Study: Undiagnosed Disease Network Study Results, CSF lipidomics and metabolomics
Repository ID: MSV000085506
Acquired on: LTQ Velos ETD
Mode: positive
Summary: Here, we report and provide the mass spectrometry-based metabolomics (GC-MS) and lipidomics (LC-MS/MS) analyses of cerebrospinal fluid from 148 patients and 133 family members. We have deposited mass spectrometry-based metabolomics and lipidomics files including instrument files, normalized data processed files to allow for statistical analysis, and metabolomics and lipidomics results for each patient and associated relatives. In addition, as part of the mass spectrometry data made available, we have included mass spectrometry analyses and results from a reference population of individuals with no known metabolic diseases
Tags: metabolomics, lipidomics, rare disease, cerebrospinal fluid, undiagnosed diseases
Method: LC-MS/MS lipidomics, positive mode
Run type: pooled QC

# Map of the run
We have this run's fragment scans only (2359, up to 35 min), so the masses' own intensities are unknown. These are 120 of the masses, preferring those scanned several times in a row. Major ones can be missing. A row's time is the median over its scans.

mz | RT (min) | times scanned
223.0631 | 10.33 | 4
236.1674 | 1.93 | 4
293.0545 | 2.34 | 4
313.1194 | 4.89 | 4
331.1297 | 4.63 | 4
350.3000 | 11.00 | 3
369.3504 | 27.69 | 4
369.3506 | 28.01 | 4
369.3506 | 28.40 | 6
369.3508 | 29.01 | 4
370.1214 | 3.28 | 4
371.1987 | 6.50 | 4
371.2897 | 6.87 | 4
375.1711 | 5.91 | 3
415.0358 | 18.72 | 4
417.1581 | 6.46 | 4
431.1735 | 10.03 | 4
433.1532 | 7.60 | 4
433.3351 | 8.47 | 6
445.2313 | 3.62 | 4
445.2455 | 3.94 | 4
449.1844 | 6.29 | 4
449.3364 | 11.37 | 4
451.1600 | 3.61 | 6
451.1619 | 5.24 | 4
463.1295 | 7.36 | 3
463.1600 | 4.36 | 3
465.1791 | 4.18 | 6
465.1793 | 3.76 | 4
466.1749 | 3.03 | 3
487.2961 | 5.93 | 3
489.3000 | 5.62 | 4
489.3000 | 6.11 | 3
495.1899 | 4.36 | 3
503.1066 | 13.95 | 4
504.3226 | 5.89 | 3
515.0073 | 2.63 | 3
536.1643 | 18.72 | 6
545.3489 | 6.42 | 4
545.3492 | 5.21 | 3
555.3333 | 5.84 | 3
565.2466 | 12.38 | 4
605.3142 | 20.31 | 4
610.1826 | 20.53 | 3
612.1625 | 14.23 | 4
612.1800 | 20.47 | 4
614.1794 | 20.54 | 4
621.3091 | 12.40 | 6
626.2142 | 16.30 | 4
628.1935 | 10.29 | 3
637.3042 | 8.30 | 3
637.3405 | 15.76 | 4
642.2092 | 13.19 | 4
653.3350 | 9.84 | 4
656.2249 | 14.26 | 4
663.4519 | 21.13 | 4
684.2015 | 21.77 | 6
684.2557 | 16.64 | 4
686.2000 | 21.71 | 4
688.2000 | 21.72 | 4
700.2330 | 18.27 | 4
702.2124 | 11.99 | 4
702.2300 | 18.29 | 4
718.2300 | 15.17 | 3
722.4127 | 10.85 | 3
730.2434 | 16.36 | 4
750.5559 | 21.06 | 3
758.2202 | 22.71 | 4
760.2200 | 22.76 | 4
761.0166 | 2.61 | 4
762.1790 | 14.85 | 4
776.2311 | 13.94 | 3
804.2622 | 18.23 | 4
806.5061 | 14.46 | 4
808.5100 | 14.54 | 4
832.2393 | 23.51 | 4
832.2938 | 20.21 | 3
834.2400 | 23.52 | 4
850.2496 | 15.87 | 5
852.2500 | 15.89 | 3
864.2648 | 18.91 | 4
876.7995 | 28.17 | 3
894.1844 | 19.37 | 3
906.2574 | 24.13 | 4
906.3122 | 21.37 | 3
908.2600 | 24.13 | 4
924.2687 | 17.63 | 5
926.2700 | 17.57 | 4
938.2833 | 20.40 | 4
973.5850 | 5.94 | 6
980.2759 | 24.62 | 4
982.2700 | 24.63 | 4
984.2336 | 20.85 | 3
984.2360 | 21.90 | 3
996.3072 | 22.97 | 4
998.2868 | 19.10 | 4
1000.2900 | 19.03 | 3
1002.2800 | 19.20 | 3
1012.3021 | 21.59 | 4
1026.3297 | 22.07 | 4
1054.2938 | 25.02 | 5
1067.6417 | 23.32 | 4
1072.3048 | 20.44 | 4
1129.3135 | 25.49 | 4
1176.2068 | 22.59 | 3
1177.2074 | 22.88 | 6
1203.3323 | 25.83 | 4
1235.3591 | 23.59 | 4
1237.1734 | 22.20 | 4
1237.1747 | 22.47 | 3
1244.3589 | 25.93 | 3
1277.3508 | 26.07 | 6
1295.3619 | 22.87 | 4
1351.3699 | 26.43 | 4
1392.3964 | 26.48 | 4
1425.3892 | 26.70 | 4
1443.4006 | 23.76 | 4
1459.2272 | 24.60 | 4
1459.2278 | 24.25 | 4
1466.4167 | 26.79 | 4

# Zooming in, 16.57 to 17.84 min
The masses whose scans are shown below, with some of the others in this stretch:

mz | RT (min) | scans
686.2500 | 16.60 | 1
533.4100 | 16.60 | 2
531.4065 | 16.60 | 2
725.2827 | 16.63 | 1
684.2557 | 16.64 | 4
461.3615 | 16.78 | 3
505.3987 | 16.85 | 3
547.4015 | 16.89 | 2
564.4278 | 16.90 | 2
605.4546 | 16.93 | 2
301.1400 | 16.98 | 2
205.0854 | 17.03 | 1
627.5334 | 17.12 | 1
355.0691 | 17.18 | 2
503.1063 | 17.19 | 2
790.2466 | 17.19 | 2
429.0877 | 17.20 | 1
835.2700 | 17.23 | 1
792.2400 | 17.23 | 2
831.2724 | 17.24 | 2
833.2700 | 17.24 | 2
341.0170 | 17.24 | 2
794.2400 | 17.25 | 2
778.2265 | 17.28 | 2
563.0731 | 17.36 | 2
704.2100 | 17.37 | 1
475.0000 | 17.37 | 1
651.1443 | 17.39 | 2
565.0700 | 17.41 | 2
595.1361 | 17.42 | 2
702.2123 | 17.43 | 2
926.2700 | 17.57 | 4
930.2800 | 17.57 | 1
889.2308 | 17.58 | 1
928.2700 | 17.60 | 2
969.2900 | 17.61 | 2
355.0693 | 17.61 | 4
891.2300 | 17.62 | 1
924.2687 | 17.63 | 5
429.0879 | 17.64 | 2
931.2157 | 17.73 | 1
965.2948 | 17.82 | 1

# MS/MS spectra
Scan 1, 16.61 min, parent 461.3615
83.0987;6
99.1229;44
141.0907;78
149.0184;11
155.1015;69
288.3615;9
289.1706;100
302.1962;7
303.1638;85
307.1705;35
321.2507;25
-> The ion is C29H49O4+. A better scan would help confirm this. Much of the strong signal is not assigned to this ion.

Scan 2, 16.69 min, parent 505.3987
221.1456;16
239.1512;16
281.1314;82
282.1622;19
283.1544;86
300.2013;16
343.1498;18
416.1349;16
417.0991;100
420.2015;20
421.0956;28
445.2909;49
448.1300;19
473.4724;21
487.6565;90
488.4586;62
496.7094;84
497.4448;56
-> Tentative composition C30H53N2O4+. A better scan would help confirm this. Much of the strong signal is not assigned to this ion.

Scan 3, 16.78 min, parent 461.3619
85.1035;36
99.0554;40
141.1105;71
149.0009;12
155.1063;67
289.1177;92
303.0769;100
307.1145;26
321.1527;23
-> The ion is C29H49O4+. A better scan would help confirm this. Much of the strong signal is not assigned to this ion.

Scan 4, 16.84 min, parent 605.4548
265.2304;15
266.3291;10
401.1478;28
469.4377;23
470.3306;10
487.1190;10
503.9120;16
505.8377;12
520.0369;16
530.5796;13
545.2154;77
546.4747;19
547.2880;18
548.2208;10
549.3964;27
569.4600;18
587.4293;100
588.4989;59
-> Tentative composition C40H61O4+. A better scan would help confirm this.

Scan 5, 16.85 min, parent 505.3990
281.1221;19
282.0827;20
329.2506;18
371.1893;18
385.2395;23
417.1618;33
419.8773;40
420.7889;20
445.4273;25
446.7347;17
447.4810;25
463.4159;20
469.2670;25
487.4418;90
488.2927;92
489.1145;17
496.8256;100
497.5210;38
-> Tentative composition C30H53N2O4+. A better scan would help confirm this. Much of the strong signal is not assigned to this ion.

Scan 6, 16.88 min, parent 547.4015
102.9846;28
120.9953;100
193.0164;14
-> Tentative composition C30H59O6S+.
Fragment ions: 193.0164: C6H9O5S+; 120.9953: C3H5O3S+; 102.9846: C3H3O2S+

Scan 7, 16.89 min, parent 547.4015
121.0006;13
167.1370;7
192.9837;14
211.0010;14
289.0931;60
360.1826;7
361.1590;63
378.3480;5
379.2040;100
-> Tentative composition C30H59O6S+. A better scan would help confirm this. Much of the strong signal is not assigned to this ion.

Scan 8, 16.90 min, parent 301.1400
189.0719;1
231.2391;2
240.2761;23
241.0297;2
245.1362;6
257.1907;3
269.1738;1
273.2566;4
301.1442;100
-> The ion is C16H22NaO4+. This ion alone may not settle the call.

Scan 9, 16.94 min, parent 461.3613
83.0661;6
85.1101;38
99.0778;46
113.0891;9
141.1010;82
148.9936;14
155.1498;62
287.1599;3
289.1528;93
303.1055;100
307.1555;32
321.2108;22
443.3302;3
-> Tentative composition C29H49O4+. A better scan would help confirm this. Much of the strong signal is not assigned to this ion.

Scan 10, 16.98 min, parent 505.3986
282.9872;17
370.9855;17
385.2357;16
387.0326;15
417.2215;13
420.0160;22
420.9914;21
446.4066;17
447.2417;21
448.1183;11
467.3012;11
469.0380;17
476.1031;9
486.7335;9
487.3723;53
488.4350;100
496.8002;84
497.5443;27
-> Tentative composition C30H53N2O4+. A better scan would help confirm this. Much of the strong signal is not assigned to this ion.

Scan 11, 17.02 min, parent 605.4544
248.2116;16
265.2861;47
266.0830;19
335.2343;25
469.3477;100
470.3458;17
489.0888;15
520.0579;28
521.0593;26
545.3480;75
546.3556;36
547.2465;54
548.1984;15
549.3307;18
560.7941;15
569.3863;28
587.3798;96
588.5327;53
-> Tentative composition C40H61O4+. A better scan would help confirm this.

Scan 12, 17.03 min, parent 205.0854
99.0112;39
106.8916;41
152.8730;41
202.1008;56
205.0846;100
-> The ion is C12H13O3+. A better scan would help confirm this.

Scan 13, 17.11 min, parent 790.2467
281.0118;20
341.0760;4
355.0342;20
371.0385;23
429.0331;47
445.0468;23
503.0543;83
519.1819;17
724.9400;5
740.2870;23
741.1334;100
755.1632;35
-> Likely siloxane background ion. A better scan would help confirm this.

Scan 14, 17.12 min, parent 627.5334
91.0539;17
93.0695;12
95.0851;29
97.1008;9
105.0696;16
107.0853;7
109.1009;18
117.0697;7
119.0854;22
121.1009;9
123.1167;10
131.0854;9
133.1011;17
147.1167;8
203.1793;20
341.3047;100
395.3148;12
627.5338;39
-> Tentative composition C41H71O4+.
Fragment ions: 627.5338: precursor; 395.3148: C24H43O4+; 341.3047: C21H41O3+; 203.1793: C15H23+; 147.1167: C11H15+; 133.1011: C10H13+; 131.0854: C10H11+; 123.1167: C9H15+; 121.1009: C9H13+; 119.0854: C9H11+; 117.0697: C9H9+; 109.1009: C8H13+; 107.0853: C8H11+; 105.0696: C8H9+; 97.1008: C7H13+; 95.0851: C7H11+; 93.0695: C7H9+; 91.0539: C7H7+

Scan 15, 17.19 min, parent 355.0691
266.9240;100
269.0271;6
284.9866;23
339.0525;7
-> Likely siloxane background ion. A better scan would help confirm this.

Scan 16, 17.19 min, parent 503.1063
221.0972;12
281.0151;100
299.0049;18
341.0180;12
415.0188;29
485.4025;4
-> Likely siloxane background ion. A better scan would help confirm this.

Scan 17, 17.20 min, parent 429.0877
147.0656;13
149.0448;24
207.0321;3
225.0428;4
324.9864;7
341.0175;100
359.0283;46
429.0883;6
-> Likely siloxane background ion.

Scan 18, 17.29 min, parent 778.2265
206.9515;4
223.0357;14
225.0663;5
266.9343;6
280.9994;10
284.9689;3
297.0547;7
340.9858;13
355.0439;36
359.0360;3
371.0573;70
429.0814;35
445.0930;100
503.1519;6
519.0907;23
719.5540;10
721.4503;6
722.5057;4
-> Likely siloxane background ion. A better scan would help confirm this.

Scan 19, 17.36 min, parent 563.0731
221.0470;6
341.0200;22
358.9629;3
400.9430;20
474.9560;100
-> Likely inorganic or metal-containing ion.

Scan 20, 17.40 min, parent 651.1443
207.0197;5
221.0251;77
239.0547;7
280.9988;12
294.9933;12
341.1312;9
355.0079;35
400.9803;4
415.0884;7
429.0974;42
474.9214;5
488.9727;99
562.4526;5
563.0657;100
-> Likely siloxane background ion. A better scan would help confirm this.

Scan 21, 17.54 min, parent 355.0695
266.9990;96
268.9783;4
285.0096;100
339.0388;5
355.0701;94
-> Likely siloxane background ion.

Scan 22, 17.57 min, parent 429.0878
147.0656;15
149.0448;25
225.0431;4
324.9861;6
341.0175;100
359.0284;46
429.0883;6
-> Likely siloxane background ion.

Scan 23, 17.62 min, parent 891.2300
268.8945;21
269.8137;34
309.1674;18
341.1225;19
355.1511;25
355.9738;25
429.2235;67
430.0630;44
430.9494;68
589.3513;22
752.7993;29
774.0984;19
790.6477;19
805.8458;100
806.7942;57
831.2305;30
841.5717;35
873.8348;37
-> Tentative composition C42H44NaO20+. Much of the strong signal is not assigned to this ion.

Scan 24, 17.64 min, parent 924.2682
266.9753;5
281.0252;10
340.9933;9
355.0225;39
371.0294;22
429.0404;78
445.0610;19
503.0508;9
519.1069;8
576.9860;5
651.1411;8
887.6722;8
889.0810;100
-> Likely siloxane background ion. A better scan would help confirm this.

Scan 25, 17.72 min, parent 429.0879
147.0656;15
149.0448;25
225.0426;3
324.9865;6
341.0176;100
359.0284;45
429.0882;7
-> Likely siloxane background ion.

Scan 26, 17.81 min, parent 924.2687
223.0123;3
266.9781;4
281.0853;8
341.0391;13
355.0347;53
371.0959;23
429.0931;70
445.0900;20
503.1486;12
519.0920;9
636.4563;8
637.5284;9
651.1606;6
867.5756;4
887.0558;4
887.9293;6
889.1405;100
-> Likely siloxane background ion. A better scan would help confirm this.

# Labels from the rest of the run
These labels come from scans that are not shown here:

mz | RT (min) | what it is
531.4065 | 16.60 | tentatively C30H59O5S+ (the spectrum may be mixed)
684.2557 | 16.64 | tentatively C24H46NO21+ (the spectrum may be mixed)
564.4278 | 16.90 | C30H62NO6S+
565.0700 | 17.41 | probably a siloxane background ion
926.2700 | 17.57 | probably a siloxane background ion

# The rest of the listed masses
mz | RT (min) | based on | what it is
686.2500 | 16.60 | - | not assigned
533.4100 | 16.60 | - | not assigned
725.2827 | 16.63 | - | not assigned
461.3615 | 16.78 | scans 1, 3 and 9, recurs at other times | probably C29H49O4+ (the spectrum may be mixed) (perhaps background, or a peak's tail)
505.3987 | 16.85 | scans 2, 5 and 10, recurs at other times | tentatively C30H53N2O4+ (the spectrum may be mixed) (perhaps background, or a peak's tail)
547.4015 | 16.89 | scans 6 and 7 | tentatively C30H59O6S+
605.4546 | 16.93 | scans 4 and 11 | tentatively C40H61O4+
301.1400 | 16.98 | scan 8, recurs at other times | probably C16H22NaO4+ (perhaps background, or a peak's tail)
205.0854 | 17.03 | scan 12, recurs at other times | probably C12H13O3+ (perhaps background, or a peak's tail)
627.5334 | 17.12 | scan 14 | tentatively C41H71O4+
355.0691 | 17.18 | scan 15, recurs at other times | probably a siloxane background ion (perhaps background, or a peak's tail)
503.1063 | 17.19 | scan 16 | probably a siloxane background ion
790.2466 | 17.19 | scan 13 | probably a siloxane background ion
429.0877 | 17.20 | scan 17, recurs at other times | probably a siloxane background ion (perhaps background, or a peak's tail)
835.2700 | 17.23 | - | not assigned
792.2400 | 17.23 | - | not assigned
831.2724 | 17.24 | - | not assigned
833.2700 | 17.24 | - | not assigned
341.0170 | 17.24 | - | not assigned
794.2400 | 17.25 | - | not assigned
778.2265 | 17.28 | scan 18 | probably a siloxane background ion
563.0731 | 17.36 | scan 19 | probably an inorganic or metal-containing ion
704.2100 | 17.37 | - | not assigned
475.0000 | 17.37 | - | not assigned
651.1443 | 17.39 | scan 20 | probably a siloxane background ion
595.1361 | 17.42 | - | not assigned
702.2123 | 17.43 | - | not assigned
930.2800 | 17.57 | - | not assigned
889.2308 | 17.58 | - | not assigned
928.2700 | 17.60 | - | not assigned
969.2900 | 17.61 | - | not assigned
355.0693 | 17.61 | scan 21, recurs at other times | probably a siloxane background ion (perhaps background, or a peak's tail)
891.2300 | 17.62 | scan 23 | tentatively C42H44NaO20+ (the spectrum may be mixed)
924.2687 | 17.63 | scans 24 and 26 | probably a siloxane background ion
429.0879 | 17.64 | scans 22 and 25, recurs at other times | probably a siloxane background ion (perhaps background, or a peak's tail)
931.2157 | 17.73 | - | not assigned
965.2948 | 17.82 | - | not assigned